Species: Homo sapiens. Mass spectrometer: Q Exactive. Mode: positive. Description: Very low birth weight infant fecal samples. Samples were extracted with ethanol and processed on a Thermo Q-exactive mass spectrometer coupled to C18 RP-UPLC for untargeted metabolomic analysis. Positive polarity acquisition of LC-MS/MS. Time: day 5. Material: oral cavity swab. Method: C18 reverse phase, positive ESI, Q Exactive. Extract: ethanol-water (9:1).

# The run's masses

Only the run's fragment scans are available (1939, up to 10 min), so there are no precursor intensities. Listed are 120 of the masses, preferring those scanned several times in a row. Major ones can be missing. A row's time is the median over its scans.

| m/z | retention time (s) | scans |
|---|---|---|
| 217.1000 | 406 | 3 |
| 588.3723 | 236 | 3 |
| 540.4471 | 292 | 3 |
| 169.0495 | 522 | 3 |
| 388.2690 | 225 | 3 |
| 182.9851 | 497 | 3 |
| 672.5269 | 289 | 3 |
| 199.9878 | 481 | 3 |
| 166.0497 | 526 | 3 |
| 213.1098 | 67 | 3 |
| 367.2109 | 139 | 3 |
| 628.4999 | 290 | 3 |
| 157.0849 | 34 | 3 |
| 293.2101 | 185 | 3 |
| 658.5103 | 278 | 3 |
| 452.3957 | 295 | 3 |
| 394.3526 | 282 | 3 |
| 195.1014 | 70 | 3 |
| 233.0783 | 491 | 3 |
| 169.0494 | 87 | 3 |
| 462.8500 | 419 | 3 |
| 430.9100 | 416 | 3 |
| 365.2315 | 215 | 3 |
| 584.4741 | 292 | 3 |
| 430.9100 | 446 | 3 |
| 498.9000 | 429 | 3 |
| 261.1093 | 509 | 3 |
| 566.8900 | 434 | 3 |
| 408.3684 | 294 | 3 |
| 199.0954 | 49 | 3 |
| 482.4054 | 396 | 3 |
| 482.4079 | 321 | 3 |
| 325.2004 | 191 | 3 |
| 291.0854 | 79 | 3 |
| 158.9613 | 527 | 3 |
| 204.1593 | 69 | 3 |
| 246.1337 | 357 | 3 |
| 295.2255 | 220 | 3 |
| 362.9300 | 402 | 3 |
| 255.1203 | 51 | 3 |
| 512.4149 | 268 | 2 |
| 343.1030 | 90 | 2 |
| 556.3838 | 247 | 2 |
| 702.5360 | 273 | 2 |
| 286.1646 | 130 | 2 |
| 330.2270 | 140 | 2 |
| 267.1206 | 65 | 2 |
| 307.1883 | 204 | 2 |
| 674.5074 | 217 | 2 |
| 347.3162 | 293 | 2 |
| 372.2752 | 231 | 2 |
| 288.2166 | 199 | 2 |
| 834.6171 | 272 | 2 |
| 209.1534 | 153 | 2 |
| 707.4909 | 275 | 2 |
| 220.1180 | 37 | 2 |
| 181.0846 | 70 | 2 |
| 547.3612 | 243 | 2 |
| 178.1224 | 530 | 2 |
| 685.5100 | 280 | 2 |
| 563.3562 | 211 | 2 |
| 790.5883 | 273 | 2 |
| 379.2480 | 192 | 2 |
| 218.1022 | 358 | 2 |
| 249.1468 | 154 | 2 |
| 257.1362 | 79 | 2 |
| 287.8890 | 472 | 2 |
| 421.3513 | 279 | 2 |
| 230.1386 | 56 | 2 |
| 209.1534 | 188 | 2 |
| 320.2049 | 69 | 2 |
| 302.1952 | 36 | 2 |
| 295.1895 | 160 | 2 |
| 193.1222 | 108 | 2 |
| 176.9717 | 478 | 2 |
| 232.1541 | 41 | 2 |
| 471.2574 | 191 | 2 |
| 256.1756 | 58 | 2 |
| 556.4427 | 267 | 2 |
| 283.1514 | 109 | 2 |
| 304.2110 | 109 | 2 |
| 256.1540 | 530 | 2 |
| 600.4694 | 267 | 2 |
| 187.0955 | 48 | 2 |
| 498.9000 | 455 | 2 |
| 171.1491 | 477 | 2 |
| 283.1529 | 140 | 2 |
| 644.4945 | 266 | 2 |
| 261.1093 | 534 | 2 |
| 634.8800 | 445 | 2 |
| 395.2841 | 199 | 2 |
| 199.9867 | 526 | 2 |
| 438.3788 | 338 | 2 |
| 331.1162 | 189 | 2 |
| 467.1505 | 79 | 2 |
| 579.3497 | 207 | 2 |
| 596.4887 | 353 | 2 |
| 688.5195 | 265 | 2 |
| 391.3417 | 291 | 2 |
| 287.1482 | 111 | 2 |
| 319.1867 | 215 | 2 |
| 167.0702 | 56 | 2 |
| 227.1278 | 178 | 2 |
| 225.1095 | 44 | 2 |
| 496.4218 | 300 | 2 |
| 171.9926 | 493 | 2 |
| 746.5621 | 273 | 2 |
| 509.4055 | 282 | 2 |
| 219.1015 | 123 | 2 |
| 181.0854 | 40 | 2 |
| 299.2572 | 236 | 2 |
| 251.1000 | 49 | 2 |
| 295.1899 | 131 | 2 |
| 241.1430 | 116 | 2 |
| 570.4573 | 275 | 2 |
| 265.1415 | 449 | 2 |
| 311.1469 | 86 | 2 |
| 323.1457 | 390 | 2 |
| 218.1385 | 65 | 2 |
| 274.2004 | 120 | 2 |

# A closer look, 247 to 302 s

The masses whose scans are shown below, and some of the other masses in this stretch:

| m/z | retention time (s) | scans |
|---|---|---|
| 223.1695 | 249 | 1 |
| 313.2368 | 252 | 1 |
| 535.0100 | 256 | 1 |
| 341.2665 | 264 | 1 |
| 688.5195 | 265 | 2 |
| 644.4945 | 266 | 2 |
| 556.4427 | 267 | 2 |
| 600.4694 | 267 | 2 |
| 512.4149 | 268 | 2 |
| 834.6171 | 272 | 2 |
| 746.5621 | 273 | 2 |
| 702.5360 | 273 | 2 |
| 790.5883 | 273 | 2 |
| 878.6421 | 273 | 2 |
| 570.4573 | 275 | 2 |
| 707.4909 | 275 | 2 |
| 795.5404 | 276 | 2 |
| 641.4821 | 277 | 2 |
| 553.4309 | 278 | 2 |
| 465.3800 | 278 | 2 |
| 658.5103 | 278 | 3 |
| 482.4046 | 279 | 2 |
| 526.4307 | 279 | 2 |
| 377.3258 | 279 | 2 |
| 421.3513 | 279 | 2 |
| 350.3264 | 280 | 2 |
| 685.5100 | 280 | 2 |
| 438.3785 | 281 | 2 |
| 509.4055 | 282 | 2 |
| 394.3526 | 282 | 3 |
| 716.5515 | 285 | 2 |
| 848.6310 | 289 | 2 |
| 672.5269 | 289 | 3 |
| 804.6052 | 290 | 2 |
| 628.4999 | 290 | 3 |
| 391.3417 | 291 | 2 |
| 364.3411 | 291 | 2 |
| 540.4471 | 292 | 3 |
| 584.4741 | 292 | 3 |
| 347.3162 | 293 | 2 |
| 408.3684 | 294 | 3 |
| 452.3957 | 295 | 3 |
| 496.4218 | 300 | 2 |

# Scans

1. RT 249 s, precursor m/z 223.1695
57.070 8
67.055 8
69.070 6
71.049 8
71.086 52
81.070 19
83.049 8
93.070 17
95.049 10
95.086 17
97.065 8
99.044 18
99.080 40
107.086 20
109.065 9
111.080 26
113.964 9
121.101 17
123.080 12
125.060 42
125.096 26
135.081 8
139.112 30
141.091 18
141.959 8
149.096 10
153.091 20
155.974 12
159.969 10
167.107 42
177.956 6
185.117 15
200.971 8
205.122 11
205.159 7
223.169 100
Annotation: The ion is C14H23O2+. (p = 0.99).
Peaks: 223.169 C14H23O2+ (precursor) | 205.159 C14H21O+ | 167.107 C10H15O2+ | 153.091 C9H13O2+ | 149.096 C10H13O+ | 141.091 C8H13O2+ | 139.112 C9H15O+ | 135.081 C9H11O+ | 125.060 C7H9O2+ | 111.080 C7H11O+ | 109.065 C7H9O+ | 107.086 C8H11+ | 99.080 C6H11O+ | 99.044 C5H7O2+ | 97.065 C6H9O+ | 95.086 C7H11+ | 95.049 C6H7O+ | 93.070 C7H9+ | 83.049 C5H7O+ | 81.070 C6H9+ | 71.086 C5H11+ | 71.049 C4H7O+ | 69.070 C5H9+ | 67.055 C5H7+ | 57.070 C4H9+

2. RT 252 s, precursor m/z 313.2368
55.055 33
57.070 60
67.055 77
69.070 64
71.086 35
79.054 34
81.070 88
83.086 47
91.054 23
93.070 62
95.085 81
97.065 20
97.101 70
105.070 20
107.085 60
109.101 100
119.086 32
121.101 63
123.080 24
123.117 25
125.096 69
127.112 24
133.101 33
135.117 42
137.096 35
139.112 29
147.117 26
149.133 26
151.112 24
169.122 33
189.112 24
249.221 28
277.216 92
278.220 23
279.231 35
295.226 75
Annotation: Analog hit: FA 18:2;O | [M+H]+ | delta +15.9949 | +O. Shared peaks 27, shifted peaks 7. Likely C18H32O4, observed as [M+H]+. Reads as an extra oxygen (hydroxylated or oxidized form). Treat the relationship as a lead only.
Peaks: 295.226 C18H31O3+ | 277.216 C18H29O2+ | 189.112 C9H17O4+ | 169.122 C10H17O2+ | 151.112 C10H15O+ | 149.133 C11H17+ | 147.117 C11H15+ | 139.112 C9H15O+ | 137.096 C9H13O+ | 135.117 C10H15+ | 133.101 C10H13+ | 127.112 C8H15O+ | 123.117 C9H15+ | 119.086 C9H11+ | 109.101 C8H13+ | 107.085 C8H11+ | 105.070 C8H9+ | 97.101 C7H13+ | 97.065 C6H9O+ | 95.085 C7H11+ | 93.070 C7H9+ | 91.054 C7H7+ | 83.086 C6H11+ | 81.070 C6H9+ | 79.054 C6H7+ | 71.086 C5H11+ | 69.070 C5H9+ | 67.055 C5H7+ | 57.070 C4H9+ | 55.055 C4H7+

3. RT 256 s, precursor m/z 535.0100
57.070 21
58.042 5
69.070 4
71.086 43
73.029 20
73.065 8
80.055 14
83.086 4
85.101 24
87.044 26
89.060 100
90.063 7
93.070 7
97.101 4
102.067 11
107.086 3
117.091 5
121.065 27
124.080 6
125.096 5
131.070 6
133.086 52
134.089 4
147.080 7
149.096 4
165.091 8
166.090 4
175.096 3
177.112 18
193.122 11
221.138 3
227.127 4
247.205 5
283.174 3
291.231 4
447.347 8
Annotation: Low-mass fragments fit 93.070 C7H9+, 89.060 C4H9O2+, 87.044 C4H7O2+, 85.101 C6H13+, 73.065 C4H9O+, 73.029 C3H5O2+, 71.086 C5H11+, 57.070 C4H9+. Often a marker: 89.060 (polyethylene glycol unit); isomers are possible. No formula scored well. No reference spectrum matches.

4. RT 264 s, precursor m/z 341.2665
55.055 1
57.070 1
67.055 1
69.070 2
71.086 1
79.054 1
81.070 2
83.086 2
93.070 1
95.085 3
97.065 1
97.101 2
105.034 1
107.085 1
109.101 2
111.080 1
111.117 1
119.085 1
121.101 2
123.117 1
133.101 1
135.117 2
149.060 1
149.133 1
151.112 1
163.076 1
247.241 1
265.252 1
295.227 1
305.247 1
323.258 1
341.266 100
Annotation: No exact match. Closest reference: MG 18:1 ([M+H]+ 357.2999), shifted by -16.0313 (-CH4). 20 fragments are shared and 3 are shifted. That gives C20H36O4 ([M+H]+). The scaffold is a hypothesis.
Peaks: 341.266 C20H37O4+ (precursor) | 323.258 C20H35O3+ | 265.252 C18H33O+ | 247.241 C18H31+ | 151.112 C10H15O+ | 149.133 C11H17+ | 135.117 C10H15+ | 133.101 C10H13+ | 123.117 C9H15+ | 119.085 C9H11+ | 111.117 C8H15+ | 111.080 C7H11O+ | 109.101 C8H13+ | 107.085 C8H11+ | 97.101 C7H13+ | 97.065 C6H9O+ | 95.085 C7H11+ | 93.070 C7H9+ | 83.086 C6H11+ | 81.070 C6H9+ | 79.054 C6H7+ | 71.086 C5H11+ | 69.070 C5H9+ | 67.055 C5H7+ | 57.070 C4H9+ | 55.055 C4H7+

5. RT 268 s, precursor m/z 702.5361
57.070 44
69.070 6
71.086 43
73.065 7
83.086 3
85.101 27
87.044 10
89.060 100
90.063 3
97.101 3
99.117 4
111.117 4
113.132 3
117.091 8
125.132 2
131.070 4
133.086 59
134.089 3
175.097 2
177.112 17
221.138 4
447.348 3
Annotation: C35H76NO12+; most likely C35H72O12 as [M+NH4]+. No structure assigned. (p = 0.96). Class: Organooxygen compounds.
Peaks: 177.112 C8H17O4+ | 133.086 C6H13O3+ | 117.091 C6H13O2+ | 99.117 C7H15+ | 89.060 C4H9O2+ | 87.044 C4H7O2+ | 85.101 C6H13+ | 73.065 C4H9O+ | 71.086 C5H11+ | 69.070 C5H9+ | 57.070 C4H9+

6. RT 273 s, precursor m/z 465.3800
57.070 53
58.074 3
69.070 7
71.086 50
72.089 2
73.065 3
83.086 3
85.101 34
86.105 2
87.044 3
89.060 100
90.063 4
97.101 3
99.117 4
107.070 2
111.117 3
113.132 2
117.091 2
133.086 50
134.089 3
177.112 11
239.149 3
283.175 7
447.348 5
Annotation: C25H53O7+; most likely C25H52O7 as [M+H]+. No structure assigned. (p = 0.97).
Peaks: 283.175 C12H27O7+ | 85.101 C6H13+ | 71.086 C5H11+ | 69.070 C5H9+ | 57.070 C4H9+

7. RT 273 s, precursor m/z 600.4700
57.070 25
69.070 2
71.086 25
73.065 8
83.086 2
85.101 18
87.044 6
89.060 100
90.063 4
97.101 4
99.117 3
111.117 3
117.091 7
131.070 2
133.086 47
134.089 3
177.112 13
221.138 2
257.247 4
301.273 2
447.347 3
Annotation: [M+NH4]+ of Polidocanol (C30H62O10); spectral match. CCCCCCCCCCCCOCCOCCOCCOCCOCCOCCOCCOCCOCCO Chain, branch and double-bond positions are not determined. (Organic oxygen compounds / Organooxygen compounds).
Peaks: 301.273 C18H37O3+ | 257.247 C16H33O2+ | 221.138 C10H21O5+ | 177.112 C8H17O4+ | 133.086 C6H13O3+ | 131.070 C6H11O3+ | 117.091 C6H13O2+ | 111.117 C8H15+ | 99.117 C7H15+ | 97.101 C7H13+ | 89.060 C4H9O2+ | 87.044 C4H7O2+ | 85.101 C6H13+ | 83.086 C6H11+ | 73.065 C4H9O+ | 71.086 C5H11+ | 69.070 C5H9+ | 57.070 C4H9+

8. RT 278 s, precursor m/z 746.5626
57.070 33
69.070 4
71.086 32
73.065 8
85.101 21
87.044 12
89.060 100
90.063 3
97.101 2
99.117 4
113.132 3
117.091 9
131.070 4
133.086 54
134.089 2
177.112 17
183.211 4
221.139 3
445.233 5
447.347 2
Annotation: C37H80NO13+; most likely C37H76O13 as [M+NH4]+. No structure assigned. (p = 0.98). Class: Organooxygen compounds.
Peaks: 177.112 C8H17O4+ | 133.086 C6H13O3+ | 117.091 C6H13O2+ | 89.060 C4H9O2+ | 87.044 C4H7O2+ | 85.101 C6H13+ | 73.065 C4H9O+ | 71.086 C5H11+ | 57.070 C4H9+

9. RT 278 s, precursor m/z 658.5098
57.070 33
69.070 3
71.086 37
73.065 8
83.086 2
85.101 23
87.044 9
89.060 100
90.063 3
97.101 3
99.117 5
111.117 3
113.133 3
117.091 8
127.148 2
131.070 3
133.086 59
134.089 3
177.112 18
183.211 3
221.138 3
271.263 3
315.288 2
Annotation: Tentatively C13-Alcohol-10-ethoxylate, CCCCCCCCCCCCCOCCOCCOCCOCCOCCOCCOCCOCCOCCOCCO or a related isomer (C33H68O11, [M+NH4]+). (p = 0.53).
Peaks: 177.112 C8H17O4+ | 133.086 C6H13O3+ | 117.091 C6H13O2+ | 99.117 C7H15+ | 89.060 C4H9O2+ | 87.044 C4H7O2+ | 85.101 C6H13+ | 73.065 C4H9O+ | 71.086 C5H11+ | 57.070 C4H9+
Ranked candidates for C33H68O11 [M+NH4]+: C13-Alcohol-10-ethoxylate, CCCCCCCCCCCCCOCCOCCOCCOCCOCCOCCOCCOCCOCCOCCO (0.38) | CC(C)CCCCCCCCCCOCCOCCOCCOCCOCCOCCOCCOCCOCCOCCO (0.04) | none of these (0.58)

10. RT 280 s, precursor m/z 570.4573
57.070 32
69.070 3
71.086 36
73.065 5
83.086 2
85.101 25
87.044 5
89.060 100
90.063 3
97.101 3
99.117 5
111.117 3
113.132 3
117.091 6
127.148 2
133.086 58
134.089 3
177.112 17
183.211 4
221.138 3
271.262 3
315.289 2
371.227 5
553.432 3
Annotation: Tentatively CCCCCCCCCCCCCOCCOCCOCCOCCOCCOCCOCCOCCO or a related isomer (C29H60O9, [M+NH4]+). (p = 0.52). Class: Organooxygen compounds.
Peaks: 371.227 C16H35O9+ | 177.112 C8H17O4+ | 133.086 C6H13O3+ | 117.091 C6H13O2+ | 99.117 C7H15+ | 89.060 C4H9O2+ | 87.044 C4H7O2+ | 85.101 C6H13+ | 73.065 C4H9O+ | 71.086 C5H11+ | 57.070 C4H9+
Ranked candidates for C29H60O9 [M+NH4]+: CCCCCCCCCCCCCOCCOCCOCCOCCOCCOCCOCCOCCO (0.41) | CC(C)CCCCCCCCCCOCCOCCOCCOCCOCCOCCOCCOCCO (0.10) | none of these (0.49)

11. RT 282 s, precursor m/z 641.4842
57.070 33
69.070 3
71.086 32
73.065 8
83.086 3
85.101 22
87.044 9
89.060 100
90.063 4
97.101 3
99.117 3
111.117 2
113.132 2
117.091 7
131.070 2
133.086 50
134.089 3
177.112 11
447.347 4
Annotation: Elutes with scan 9, and together they fit one molecule, C33H68O11, as [M+NH4]+ there and [M+H]+ here. The ion is then C33H69O11+.
Peaks: 177.112 C8H17O4+ | 133.086 C6H13O3+ | 117.091 C6H13O2+ | 89.060 C4H9O2+ | 87.044 C4H7O2+ | 85.101 C6H13+ | 73.065 C4H9O+ | 71.086 C5H11+ | 57.070 C4H9+

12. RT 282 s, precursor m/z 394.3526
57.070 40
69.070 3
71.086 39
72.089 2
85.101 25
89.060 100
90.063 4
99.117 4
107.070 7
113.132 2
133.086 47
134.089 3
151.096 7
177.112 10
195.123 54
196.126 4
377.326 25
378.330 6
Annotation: C21H48NO5+; most likely C21H44O5 as [M+NH4]+. No structure assigned. (p = 0.99). Class: Organooxygen compounds.
Peaks: 377.326 C21H45O5+ | 195.123 C8H19O5+ | 151.096 C6H15O4+ | 107.070 C4H11O3+ | 85.101 C6H13+ | 71.086 C5H11+ | 57.070 C4H9+

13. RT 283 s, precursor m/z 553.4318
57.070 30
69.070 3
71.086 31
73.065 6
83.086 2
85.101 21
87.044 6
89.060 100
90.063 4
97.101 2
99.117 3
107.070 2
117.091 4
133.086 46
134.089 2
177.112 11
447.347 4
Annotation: Comes out with scan 10, and together they fit one molecule, C29H60O9, as [M+NH4]+ there and [M+H]+ here. The ion is then C29H61O9+.
Peaks: 177.112 C8H17O4+ | 133.086 C6H13O3+ | 117.091 C6H13O2+ | 89.060 C4H9O2+ | 87.044 C4H7O2+ | 85.101 C6H13+ | 73.065 C4H9O+ | 71.086 C5H11+ | 57.070 C4H9+
Ranked candidates for C29H60O9 [M+H]+: CCCCCCCCCCCCCOCCOCCOCCOCCOCCOCCOCCOCCO (0.27) | CCCCCCC(C)CCCCCOCCOCCOCCOCCOCCOCCOCCOCCO (in silico) (0.03) | none of these (0.70)

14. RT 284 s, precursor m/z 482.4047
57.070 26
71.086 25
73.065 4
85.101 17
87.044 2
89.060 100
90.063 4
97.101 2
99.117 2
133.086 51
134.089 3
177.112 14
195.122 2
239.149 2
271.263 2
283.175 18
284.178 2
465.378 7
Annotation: Appears at about the same time as scan 6, and together they fit one molecule, C25H52O7, as [M+H]+ there and [M+NH4]+ here. So this ion is probably C25H56NO7+.
Peaks: 465.378 C25H53O7+ | 283.175 C12H27O7+ | 85.101 C6H13+ | 71.086 C5H11+ | 57.070 C4H9+

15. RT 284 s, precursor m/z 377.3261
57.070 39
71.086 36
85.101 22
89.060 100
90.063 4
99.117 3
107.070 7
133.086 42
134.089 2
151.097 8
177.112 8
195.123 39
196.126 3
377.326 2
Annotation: Elutes with scan 12, and together they fit one molecule, C21H44O5, as [M+NH4]+ there and [M+H]+ here. Tentatively 2-[2-[2-(2-tridecoxyethoxy)ethoxy]ethoxy]ethanol, CCCCCCCCCCCCCOCCOCCOCCOCCO or a related isomer (C21H44O5, [M+H]+). (p = 0.58). Class: Organooxygen compounds.
Peaks: 377.326 C21H45O5+ (precursor) | 195.123 C8H19O5+ | 151.097 C6H15O4+ | 107.070 C4H11O3+ | 85.101 C6H13+ | 71.086 C5H11+ | 57.070 C4H9+

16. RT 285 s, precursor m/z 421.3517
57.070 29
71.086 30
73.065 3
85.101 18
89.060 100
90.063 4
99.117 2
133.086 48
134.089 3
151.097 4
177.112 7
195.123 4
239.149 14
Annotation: C23H49O6+; most likely C23H48O6 as [M+H]+. No structure assigned. (p = 0.98). Class: Organooxygen compounds.
Peaks: 239.149 C10H23O6+ | 151.097 C6H15O4+ | 85.101 C6H13+ | 71.086 C5H11+ | 57.070 C4H9+
Ranked candidates for C23H48O6 [M+H]+: 2-[2-[2-[2-(2-tridecoxyethoxy)ethoxy]ethoxy]ethoxy]ethanol, CCCCCCCCCCCCCOCCOCCOCCOCCOCCO (0.48) | none of these (0.52)

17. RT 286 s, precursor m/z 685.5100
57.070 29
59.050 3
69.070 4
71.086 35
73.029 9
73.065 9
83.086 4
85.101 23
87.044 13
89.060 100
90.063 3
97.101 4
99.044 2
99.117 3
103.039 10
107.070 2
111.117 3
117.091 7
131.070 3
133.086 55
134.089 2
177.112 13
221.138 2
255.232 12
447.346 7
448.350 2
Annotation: C35H73O12+; most likely C35H72O12 as [M+H]+. No structure assigned. (p = 0.98).
Peaks: 255.232 C16H31O2+ | 177.112 C8H17O4+ | 133.086 C6H13O3+ | 117.091 C6H13O2+ | 103.039 C4H7O3+ | 97.101 C7H13+ | 89.060 C4H9O2+ | 87.044 C4H7O2+ | 85.101 C6H13+ | 83.086 C6H11+ | 73.065 C4H9O+ | 73.029 C3H5O2+ | 71.086 C5H11+ | 69.070 C5H9+ | 57.070 C4H9+

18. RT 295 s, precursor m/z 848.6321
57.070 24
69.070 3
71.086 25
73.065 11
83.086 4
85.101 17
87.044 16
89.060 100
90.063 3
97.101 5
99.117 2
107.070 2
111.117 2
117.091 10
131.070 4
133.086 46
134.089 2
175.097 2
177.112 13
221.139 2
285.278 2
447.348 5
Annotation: C42H90NO15+; most likely C42H86O15 as [M+NH4]+. No structure assigned. (p = 0.96). Class: Organooxygen compounds.
Peaks: 447.348 C28H47O4+ | 177.112 C8H17O4+ | 133.086 C6H13O3+ | 131.070 C6H11O3+ | 117.091 C6H13O2+ | 97.101 C7H13+ | 89.060 C4H9O2+ | 87.044 C4H7O2+ | 85.101 C6H13+ | 73.065 C4H9O+ | 71.086 C5H11+ | 57.070 C4H9+

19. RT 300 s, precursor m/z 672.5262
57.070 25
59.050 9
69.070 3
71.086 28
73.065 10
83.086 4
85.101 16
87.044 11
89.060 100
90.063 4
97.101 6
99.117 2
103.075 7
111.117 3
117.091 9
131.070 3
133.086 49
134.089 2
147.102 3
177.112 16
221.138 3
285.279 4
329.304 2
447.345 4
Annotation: Tentatively CCCCCCCCCCCCCCOCCOCCOCCOCCOCCOCCOCCOCCOCCOCCO or a related isomer (C34H70O11, [M+NH4]+). (p = 0.59).
Peaks: 177.112 C8H17O4+ | 133.086 C6H13O3+ | 117.091 C6H13O2+ | 103.075 C5H11O2+ | 97.101 C7H13+ | 89.060 C4H9O2+ | 87.044 C4H7O2+ | 85.101 C6H13+ | 83.086 C6H11+ | 73.065 C4H9O+ | 71.086 C5H11+ | 59.050 C3H7O+ | 57.070 C4H9+

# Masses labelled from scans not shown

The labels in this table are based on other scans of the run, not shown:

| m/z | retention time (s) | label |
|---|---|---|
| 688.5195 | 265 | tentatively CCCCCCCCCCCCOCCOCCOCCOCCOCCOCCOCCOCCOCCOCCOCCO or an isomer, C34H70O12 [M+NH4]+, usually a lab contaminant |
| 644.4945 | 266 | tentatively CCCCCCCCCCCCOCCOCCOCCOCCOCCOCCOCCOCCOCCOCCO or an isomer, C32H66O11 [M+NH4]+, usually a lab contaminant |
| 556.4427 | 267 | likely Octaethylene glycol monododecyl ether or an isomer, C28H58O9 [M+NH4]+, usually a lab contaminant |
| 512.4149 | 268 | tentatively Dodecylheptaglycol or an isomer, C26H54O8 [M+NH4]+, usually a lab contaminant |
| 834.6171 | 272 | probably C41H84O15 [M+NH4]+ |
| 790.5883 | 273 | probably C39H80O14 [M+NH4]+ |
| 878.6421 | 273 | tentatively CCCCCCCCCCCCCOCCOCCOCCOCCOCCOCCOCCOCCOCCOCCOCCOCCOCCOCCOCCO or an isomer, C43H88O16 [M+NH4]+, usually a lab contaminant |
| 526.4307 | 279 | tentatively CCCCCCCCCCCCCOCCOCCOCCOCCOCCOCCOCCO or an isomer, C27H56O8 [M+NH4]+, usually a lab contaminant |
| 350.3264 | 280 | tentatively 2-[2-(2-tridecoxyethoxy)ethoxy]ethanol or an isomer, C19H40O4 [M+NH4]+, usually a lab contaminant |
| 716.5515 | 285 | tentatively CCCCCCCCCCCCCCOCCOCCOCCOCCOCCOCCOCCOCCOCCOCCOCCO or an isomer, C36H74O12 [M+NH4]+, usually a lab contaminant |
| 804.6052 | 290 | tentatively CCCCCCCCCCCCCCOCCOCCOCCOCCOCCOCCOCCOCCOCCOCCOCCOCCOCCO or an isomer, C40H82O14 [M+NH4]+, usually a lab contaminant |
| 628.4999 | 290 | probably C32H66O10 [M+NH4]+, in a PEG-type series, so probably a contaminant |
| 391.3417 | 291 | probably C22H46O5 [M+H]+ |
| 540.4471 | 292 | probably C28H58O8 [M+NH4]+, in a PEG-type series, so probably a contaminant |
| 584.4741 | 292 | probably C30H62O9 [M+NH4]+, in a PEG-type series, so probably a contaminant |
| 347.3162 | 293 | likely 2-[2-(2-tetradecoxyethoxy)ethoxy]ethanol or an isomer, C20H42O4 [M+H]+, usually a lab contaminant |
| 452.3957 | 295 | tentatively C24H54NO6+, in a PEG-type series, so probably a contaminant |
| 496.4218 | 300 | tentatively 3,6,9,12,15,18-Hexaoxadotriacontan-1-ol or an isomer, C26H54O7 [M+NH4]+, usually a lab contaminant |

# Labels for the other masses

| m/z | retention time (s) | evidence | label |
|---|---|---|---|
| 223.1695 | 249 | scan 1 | C14H23O2+ |
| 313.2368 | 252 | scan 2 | probably C18H32O4 [M+H]+ |
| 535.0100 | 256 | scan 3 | unknown |
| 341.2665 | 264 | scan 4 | probably C20H36O4 [M+H]+ |
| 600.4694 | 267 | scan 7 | putatively Polidocanol or an isomer, C30H62O10 [M+NH4]+, usually a lab contaminant |
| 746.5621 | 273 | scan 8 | probably C37H76O13 [M+NH4]+ |
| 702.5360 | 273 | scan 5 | probably C35H72O12 [M+NH4]+ |
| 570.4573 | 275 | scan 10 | tentatively CCCCCCCCCCCCCOCCOCCOCCOCCOCCOCCOCCOCCO or an isomer, C29H60O9 [M+NH4]+, usually a lab contaminant |
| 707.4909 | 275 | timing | probably [M+Na]+ of the molecule that gives 702.5360 (C35H72O12) |
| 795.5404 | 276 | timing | probably [M+Na]+ of the molecule that gives 790.5883 (C39H80O14) |
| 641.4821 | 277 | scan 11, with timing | probably [M+H]+ of the molecule that gives 658.5103 (tentatively C13-Alcohol-10-ethoxylate or an isomer), usually a lab contaminant |
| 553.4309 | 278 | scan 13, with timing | probably [M+H]+ of the molecule that gives 570.4573 (tentatively CCCCCCCCCCCCCOCCOCCOCCOCCOCCOCCOCCOCCO or an isomer), usually a lab contaminant |
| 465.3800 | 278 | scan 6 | probably C25H52O7 [M+H]+, in a PEG-type series, so probably a contaminant |
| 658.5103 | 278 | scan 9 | tentatively C13-Alcohol-10-ethoxylate or an isomer, C33H68O11 [M+NH4]+, usually a lab contaminant |
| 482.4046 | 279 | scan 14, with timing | probably [M+NH4]+ of the molecule that gives 465.3800 (C25H52O7), in a PEG-type series, so probably a contaminant |
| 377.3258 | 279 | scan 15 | tentatively 2-[2-[2-(2-tridecoxyethoxy)ethoxy]ethoxy]ethanol or an isomer, C21H44O5 [M+H]+, usually a lab contaminant |
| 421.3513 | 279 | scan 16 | probably C23H48O6 [M+H]+, in a PEG-type series, so probably a contaminant |
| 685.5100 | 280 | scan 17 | probably C35H72O12 [M+H]+, in a PEG-type series, so probably a contaminant |
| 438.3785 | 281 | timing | probably [M+NH4]+ of the molecule that gives 421.3513 (C23H48O6), in a PEG-type series, so probably a contaminant |
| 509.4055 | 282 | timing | probably [M+H]+ of the molecule that gives 526.4307 (tentatively CCCCCCCCCCCCCOCCOCCOCCOCCOCCOCCOCCO or an isomer), usually a lab contaminant |
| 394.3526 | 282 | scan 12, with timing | probably [M+NH4]+ of the molecule that gives 377.3258 (C21H44O5), usually a lab contaminant |
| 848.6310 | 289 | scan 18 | probably C42H86O15 [M+NH4]+, in a PEG-type series, so probably a contaminant |
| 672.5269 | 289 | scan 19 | tentatively CCCCCCCCCCCCCCOCCOCCOCCOCCOCCOCCOCCOCCOCCOCCO or an isomer, C34H70O11 [M+NH4]+, usually a lab contaminant |
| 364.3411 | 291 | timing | probably [M+NH4]+ of the molecule that gives 347.3162 (likely 2-[2-(2-tetradecoxyethoxy)ethoxy]ethanol or an isomer), usually a lab contaminant |
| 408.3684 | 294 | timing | probably [M+NH4]+ of the molecule that gives 391.3417 (C22H46O5) |

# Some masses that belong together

- At 273 s, 2 masses probably come from one molecule, C35H72O12: 702.5360 [M+NH4]+ and 707.4909 [M+Na]+.
- At 273 s, 2 masses probably come from one molecule, C39H80O14: 790.5883 [M+NH4]+ and 795.5404 [M+Na]+.
- At 275 s, 2 masses probably come from one molecule, tentatively CCCCCCCCCCCCCOCCOCCOCCOCCOCCOCCOCCOCCO or an isomer (C29H60O9), usually a lab contaminant: 570.4573 [M+NH4]+ and 553.4309 [M+H]+.
- At 278 s, 2 masses probably come from one molecule, C25H52O7, in a PEG-type series, so probably a contaminant: 465.3800 [M+H]+ and 482.4046 [M+NH4]+.
- At 278 s, 2 masses probably come from one molecule, tentatively C13-Alcohol-10-ethoxylate or an isomer (C33H68O11), usually a lab contaminant: 658.5103 [M+NH4]+ and 641.4821 [M+H]+.
- At 279 s, 2 masses probably come from one molecule, tentatively CCCCCCCCCCCCCOCCOCCOCCOCCOCCOCCOCCO or an isomer (C27H56O8), usually a lab contaminant: 526.4307 [M+NH4]+ and 509.4055 [M+H]+.
- At 279 s, 2 masses probably come from one molecule, tentatively 2-[2-[2-(2-tridecoxyethoxy)ethoxy]ethoxy]ethanol or an isomer (C21H44O5), usually a lab contaminant: 377.3258 [M+H]+ and 394.3526 [M+NH4]+.
- At 279 s, 2 masses probably come from one molecule, C23H48O6, in a PEG-type series, so probably a contaminant: 421.3513 [M+H]+ and 438.3785 [M+NH4]+.
- At 291 s, 2 masses probably come from one molecule, C22H46O5: 391.3417 [M+H]+ and 408.3684 [M+NH4]+.
- At 293 s, 2 masses probably come from one molecule, likely 2-[2-(2-tetradecoxyethoxy)ethoxy]ethanol or an isomer (C20H42O4), usually a lab contaminant: 347.3162 [M+H]+ and 364.3411 [M+NH4]+.